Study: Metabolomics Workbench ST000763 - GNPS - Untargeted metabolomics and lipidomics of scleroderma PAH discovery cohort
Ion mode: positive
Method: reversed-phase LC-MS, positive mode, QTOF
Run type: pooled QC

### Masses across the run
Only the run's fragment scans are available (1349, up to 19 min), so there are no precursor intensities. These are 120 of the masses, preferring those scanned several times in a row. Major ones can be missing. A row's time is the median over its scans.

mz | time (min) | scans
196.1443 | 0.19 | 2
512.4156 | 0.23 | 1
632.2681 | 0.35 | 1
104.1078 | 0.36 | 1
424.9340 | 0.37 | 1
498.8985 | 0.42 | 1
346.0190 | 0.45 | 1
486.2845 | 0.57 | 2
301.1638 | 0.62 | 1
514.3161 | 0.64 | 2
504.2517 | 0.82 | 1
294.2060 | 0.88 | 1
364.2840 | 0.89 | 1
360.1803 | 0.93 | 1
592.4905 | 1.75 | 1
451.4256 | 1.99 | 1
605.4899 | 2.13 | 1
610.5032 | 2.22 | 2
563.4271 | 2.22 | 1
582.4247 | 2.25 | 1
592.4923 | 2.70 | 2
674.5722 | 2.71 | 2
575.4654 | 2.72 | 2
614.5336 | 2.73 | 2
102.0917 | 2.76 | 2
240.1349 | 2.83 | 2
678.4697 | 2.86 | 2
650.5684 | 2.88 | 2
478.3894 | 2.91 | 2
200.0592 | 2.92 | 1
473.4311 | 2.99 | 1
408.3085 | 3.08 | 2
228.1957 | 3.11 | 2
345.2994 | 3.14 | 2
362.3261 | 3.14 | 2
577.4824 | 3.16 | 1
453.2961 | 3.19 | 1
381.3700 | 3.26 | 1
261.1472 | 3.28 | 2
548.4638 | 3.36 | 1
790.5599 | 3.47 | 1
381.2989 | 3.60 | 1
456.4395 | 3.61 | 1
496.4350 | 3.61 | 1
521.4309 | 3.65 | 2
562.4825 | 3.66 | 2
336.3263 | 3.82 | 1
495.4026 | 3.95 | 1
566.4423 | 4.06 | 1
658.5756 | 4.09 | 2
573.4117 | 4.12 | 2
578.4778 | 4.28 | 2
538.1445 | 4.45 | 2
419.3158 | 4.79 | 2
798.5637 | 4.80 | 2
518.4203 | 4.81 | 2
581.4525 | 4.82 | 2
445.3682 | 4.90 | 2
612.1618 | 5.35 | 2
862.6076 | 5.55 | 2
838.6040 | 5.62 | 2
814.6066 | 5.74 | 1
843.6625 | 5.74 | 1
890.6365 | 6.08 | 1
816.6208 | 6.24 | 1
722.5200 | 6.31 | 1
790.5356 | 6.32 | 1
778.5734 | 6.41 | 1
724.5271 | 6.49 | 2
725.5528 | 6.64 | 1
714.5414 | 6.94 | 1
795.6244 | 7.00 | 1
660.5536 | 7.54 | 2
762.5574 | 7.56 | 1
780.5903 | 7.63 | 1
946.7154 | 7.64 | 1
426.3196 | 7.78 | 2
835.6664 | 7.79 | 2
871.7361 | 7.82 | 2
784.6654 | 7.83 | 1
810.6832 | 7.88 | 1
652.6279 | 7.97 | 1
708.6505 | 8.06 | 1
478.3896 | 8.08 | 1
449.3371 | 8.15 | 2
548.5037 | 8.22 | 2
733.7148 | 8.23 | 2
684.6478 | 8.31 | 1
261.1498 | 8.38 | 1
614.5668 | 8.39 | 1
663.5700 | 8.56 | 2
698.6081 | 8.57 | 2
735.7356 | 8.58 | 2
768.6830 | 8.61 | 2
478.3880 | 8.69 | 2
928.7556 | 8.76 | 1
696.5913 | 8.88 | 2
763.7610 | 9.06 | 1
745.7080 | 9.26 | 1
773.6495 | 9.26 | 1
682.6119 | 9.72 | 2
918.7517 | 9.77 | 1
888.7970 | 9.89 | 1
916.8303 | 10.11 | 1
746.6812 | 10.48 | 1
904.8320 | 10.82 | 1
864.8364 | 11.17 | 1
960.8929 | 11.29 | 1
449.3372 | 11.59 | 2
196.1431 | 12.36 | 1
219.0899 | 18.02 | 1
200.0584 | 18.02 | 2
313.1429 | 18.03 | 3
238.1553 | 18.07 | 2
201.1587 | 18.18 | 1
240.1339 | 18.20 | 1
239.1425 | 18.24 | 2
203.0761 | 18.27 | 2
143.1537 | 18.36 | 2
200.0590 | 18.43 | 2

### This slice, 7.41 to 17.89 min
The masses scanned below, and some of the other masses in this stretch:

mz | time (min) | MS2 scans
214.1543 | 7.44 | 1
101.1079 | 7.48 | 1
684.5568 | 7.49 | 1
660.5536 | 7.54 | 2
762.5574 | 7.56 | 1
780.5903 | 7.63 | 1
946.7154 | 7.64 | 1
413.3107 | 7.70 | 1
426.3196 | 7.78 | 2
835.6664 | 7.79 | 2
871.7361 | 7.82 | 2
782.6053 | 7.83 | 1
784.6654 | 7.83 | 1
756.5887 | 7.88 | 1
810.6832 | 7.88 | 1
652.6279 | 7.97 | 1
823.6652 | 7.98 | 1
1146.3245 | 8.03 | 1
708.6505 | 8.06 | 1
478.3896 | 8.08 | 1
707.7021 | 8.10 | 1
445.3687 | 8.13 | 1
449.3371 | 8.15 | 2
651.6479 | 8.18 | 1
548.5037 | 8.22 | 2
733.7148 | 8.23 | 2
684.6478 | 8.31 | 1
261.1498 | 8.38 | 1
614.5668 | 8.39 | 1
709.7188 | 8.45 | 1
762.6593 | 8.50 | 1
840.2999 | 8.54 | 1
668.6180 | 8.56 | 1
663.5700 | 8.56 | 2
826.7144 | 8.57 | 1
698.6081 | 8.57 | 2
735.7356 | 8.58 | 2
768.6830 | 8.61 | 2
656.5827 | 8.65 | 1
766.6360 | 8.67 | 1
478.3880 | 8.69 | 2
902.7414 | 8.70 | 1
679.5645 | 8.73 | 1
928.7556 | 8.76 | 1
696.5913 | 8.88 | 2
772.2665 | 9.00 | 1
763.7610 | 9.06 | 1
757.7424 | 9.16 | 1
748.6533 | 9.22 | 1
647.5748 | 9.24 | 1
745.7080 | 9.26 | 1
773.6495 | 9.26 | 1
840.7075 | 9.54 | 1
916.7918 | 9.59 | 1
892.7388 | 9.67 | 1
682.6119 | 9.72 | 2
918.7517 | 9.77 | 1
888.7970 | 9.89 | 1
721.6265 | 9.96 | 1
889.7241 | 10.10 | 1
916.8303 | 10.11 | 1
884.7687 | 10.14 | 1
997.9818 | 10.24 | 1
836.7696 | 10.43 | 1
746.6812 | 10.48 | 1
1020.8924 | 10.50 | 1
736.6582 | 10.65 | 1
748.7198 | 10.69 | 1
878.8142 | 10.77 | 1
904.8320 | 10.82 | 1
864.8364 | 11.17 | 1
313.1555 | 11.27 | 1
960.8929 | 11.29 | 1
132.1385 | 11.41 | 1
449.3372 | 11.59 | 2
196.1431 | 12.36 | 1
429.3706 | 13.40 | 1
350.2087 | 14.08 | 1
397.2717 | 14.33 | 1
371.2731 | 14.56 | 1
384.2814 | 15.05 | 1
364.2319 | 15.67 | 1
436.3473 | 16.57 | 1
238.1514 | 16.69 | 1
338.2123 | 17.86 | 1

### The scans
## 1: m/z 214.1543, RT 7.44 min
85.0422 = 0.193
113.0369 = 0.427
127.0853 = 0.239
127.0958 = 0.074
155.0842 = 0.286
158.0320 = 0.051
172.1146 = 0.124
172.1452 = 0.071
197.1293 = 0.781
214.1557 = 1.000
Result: Ion formula probably C10H20N3O2+. A better scan would help confirm this.

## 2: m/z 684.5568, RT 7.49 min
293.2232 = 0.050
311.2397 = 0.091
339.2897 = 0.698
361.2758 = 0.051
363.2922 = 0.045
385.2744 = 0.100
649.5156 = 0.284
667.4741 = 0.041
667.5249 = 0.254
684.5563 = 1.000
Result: Lipid: DG 40:7 (C43H70O5, [M+NH4]+).
Fragment ions: 339.2897 = C21H39O3+; 361.2758 = C23H37O3+; 385.2744 = C25H37O3+; 684.5563 = C43H74NO5+ precursor

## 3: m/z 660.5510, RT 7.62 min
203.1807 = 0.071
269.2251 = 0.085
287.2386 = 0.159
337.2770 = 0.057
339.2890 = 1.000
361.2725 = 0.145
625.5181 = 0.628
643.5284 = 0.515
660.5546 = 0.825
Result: Composition C41H74NO5+; not identified further. Estimated probability 1.00. Likely class: Glycerolipids.
Fragment ions: 203.1807 = C15H23+; 287.2386 = C20H31O+; 339.2890 = C21H39O3+; 361.2725 = C23H37O3+; 625.5181 = C41H69O4+ (H2O + NH3 lost); 643.5284 = C41H71O5+ (NH3 lost); 660.5546 = C41H74NO5+ precursor

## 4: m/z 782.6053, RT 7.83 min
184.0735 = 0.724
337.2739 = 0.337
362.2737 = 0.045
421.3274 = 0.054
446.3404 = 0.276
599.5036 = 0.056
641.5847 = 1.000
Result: Level 4: C45H85NO7P+.
Fragment ions: 184.0735 = C5H15NO4P+; 337.2739 = C21H37O3+; 446.3404 = C24H49NO4P+; 599.5036 = C39H67O4+; 641.5847 = C43H77O3+ (C2H8NO4P lost)

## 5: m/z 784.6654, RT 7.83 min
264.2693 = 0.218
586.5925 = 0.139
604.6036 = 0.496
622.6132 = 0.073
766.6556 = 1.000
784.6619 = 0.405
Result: Composition C46H90NO8+; not identified further. Estimated probability 1.00. Likely class: Sphingolipids.
Fragment ions: 264.2693 = C18H34N+; 586.5925 = C40H76NO+ (C6H14O7 lost); 604.6036 = C40H78NO2+ (C6H12O6 lost); 622.6132 = C40H80NO3+ (C6H10O5 lost); 766.6556 = C46H88NO7+ (H2O lost); 784.6619 = C46H90NO8+ precursor

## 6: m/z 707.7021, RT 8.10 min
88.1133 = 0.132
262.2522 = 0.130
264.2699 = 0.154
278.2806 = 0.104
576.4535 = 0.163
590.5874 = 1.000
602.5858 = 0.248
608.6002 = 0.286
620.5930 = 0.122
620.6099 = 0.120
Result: Tentative formulas, best first: C45H91N2O3+ 0.16. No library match.

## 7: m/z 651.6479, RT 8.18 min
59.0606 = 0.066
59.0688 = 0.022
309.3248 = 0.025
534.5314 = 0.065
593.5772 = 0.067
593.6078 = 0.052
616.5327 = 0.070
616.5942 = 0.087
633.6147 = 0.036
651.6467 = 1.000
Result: Reads as inorganic or metal-containing ion. Estimated probability 0.65.

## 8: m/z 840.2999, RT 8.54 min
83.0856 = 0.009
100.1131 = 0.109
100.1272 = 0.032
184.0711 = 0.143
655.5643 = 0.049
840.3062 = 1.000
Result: By mass alone: 100.1131 C6H14N+, 83.0856 C6H11+. No confident formula. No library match.

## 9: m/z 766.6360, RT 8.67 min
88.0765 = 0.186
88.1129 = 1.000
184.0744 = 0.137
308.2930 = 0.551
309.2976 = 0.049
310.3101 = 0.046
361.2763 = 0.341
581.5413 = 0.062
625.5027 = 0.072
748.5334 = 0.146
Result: By mass alone: 88.1129 C5H14N+, 88.0765 C4H10NO+. No confident formula. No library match.

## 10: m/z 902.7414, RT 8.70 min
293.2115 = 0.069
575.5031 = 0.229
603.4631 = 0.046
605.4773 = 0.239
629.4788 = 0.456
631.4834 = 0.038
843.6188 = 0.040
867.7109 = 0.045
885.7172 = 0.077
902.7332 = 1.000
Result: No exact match. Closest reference: TG 52:5 ([M+NH4]+ 870.7545), shifted by +31.9898 (+O2). 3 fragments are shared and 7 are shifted. Formula C55H96O8, [M+NH4]+. Most simply two more oxygens, position undetermined. The scaffold is a hypothesis.
Fragment ions: 293.2115 = C18H29O3+; 575.5031 = C37H67O4+; 605.4773 = C37H65O6+; 629.4788 = C39H65O6+; 867.7109 = C55H95O7+ (H2O + NH3 lost); 885.7172 = C55H97O8+ (NH3 lost)

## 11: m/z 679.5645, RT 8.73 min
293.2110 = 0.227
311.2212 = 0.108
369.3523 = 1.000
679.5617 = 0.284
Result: Composition C45H75O4+; not identified further. Estimated probability 0.98. Likely class: Steroids and steroid derivatives.
Fragment ions: 293.2110 = C18H29O3+; 311.2212 = C18H31O4+; 369.3523 = C27H45+; 679.5617 = C45H75O4+ precursor

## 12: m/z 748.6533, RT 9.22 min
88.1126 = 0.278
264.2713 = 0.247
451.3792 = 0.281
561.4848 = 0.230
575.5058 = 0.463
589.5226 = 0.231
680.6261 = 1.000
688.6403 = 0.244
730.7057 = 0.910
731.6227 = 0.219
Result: By mass alone: 88.1126 C5H14N+. No confident formula. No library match.

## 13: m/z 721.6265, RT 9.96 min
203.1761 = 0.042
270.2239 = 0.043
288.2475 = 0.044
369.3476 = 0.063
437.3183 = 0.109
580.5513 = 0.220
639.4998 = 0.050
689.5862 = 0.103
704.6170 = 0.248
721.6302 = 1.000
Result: No confident formula. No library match.

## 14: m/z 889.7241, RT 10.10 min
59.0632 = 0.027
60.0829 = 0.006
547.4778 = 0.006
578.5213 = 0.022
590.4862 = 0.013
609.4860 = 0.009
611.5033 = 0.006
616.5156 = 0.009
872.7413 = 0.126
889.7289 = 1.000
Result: Composition C56H98NaO6+; not identified further. Another ion of the same compound would help confirm this.

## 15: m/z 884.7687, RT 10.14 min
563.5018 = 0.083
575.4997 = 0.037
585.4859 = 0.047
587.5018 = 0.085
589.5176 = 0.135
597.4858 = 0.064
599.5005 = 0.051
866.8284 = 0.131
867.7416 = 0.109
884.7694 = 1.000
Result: Level 3: TG 53:5 | C56H98O6 | [M+NH4]+.
Fragment ions: 563.5018 = C36H67O4+; 585.4859 = C38H65O4+; 587.5018 = C38H67O4+; 589.5176 = C38H69O4+; 597.4858 = C39H65O4+; 867.7416 = C56H99O6+ (NH3 lost); 884.7694 = C56H102NO6+ precursor

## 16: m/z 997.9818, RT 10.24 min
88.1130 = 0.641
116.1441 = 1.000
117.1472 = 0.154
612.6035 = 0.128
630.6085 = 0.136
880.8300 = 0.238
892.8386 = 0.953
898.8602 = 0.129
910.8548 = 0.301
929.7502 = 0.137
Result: By mass alone: 116.1441 C7H18N+, 88.1130 C5H14N+. No confident formula. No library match.

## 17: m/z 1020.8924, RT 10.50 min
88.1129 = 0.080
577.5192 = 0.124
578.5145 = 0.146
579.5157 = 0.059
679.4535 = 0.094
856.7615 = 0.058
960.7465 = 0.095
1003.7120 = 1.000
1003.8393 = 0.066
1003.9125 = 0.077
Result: Ion formula probably C66H118NO6+.

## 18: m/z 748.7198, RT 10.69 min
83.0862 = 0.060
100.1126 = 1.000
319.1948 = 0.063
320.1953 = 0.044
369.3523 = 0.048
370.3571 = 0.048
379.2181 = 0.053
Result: By mass alone: 100.1126 C6H14N+, 83.0862 C6H11+. No confident formula. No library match.

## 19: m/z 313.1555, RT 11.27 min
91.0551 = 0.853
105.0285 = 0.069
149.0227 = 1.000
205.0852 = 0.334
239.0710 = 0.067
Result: By mass alone: 91.0551 C7H7+. Tentative formulas, best first: C16H26O4P+ 0.42; C18H21N2O3+ 0.28. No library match.

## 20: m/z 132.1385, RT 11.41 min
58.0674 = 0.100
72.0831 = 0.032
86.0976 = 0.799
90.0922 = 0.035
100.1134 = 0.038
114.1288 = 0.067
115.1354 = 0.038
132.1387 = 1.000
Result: Composition C7H18NO+; not identified further. A better scan would help confirm this.

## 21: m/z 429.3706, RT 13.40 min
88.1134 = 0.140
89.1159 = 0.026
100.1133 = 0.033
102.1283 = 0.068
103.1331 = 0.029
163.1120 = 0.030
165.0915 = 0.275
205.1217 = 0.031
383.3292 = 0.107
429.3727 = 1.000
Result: Ion formula probably C29H49O2+. The call may need more than this one scan.

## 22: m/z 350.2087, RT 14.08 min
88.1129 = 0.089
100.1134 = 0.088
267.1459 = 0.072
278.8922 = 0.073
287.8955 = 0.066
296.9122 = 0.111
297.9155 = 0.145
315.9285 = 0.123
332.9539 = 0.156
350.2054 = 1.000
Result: By mass alone: 88.1129 C5H14N+. No confident formula. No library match.

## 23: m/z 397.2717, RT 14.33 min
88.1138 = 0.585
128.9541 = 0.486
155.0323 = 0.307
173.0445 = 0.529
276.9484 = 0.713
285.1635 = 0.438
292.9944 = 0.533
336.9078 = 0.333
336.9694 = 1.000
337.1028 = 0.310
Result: No confident formula. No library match.

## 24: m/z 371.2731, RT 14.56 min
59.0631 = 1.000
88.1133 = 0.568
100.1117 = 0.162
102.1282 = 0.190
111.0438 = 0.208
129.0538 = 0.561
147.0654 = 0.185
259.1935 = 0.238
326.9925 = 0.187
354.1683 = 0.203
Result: By mass alone: 102.1282 C6H16N+, 100.1117 C6H14N+. No confident formula. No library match.

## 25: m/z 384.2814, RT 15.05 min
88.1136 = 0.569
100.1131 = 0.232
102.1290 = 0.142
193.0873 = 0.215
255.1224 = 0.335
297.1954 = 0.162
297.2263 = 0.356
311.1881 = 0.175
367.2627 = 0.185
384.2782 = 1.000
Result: By mass alone: 100.1131 C6H14N+. No confident formula. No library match.

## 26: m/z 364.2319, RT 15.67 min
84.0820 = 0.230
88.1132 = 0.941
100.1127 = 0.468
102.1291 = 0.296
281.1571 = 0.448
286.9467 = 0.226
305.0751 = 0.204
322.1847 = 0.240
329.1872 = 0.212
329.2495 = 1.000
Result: Mass differences fit C3H6 to 322.1847. By mass alone: 100.1127 C6H14N+. No confident formula. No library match.

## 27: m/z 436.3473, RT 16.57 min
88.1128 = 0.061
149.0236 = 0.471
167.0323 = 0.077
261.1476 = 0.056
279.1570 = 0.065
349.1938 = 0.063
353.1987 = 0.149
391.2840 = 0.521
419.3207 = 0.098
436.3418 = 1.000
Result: Mass differences fit NH3 to 419.3207. By mass alone: 88.1128 C5H14N+. No confident formula. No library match.

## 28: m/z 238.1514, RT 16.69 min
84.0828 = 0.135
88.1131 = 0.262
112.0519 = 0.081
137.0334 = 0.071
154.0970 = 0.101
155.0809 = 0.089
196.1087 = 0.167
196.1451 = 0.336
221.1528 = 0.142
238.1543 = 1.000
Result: No confident formula. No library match.

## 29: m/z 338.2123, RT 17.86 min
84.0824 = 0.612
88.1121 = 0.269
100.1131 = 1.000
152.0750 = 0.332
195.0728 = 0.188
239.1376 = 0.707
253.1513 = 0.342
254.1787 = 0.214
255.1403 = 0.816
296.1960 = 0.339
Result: By mass alone: 100.1131 C6H14N+, 88.1121 C5H14N+. No confident formula. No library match.

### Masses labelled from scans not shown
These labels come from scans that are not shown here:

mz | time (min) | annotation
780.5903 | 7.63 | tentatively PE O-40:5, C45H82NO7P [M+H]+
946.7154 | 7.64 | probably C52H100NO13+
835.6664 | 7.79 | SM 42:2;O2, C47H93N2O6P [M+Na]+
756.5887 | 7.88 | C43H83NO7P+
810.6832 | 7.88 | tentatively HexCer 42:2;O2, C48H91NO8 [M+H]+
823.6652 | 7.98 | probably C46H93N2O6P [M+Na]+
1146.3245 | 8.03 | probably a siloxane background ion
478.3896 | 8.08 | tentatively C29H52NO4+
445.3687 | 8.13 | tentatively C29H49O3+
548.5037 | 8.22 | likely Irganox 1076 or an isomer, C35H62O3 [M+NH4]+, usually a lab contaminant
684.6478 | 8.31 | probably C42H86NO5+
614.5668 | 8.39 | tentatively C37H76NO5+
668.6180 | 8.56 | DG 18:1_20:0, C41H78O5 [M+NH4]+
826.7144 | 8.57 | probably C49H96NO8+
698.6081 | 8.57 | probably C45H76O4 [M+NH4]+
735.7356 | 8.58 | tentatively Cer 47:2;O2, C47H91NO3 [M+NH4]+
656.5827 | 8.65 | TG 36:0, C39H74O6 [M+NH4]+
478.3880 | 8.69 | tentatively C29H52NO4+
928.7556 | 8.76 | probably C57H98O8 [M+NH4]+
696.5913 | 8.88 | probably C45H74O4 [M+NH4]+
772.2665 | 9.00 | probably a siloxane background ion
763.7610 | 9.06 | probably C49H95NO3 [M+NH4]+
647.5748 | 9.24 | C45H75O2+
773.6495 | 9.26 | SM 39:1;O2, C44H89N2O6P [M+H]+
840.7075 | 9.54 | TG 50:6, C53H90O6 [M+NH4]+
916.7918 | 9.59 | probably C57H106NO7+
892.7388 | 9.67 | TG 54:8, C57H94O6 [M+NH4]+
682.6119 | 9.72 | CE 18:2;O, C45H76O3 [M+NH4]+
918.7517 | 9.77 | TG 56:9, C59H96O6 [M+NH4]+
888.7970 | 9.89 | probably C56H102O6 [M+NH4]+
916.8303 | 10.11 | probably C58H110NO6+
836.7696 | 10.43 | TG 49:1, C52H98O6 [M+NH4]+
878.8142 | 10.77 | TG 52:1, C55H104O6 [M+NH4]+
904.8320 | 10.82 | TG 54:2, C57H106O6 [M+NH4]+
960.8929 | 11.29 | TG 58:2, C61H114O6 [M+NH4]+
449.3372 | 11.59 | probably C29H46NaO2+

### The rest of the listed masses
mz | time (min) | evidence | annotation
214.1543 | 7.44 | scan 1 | tentatively C10H20N3O2+
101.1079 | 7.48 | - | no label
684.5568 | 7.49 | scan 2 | DG 40:7, C43H70O5 [M+NH4]+
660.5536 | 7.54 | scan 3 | C41H74NO5+
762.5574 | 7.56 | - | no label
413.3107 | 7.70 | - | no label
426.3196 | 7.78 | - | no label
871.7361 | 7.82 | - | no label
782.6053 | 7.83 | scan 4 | C45H85NO7P+
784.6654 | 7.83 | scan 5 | C46H90NO8+
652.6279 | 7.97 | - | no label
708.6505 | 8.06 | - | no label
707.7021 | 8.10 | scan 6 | no label
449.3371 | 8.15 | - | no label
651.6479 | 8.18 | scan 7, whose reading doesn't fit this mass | no label
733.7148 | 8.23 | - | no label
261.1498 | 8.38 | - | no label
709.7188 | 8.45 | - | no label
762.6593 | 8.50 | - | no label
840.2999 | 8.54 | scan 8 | no label
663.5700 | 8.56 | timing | probably [M+H-H2O]+ of the molecule that gives 698.6081 (C45H76O4)
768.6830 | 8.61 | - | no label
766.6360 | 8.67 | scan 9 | no label
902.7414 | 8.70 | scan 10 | probably C55H96O8 [M+NH4]+
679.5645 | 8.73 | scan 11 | C45H75O4+
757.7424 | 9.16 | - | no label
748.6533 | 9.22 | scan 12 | no label
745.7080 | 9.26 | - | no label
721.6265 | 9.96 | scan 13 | no label
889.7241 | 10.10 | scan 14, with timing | probably [M+Na]+ of the molecule that gives 884.7687 (TG 53:5)
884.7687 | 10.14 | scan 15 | TG 53:5, C56H98O6 [M+NH4]+
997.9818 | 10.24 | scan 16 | no label
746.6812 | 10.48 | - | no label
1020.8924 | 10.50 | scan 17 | tentatively C66H118NO6+
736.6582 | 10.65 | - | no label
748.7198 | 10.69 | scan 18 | no label
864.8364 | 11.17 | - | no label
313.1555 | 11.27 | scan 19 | no label
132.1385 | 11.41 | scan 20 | probably C7H18NO+
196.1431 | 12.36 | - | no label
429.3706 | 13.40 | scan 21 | tentatively C29H49O2+
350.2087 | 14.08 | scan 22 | no label
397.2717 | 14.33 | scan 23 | no label
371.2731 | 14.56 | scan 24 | no label
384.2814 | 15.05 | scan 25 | no label
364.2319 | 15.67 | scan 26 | no label
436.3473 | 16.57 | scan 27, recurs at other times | no label (perhaps background, or a peak's tail)
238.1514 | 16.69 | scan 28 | no label
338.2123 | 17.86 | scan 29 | no label

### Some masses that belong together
- At 8.57 min, 2 masses probably come from one molecule, C45H76O4: 698.6081 [M+NH4]+ and 663.5700 [M+H-H2O]+.
- At 10.14 min, 2 masses probably come from one molecule, TG 53:5 (C56H98O6): 884.7687 [M+NH4]+ and 889.7241 [M+Na]+.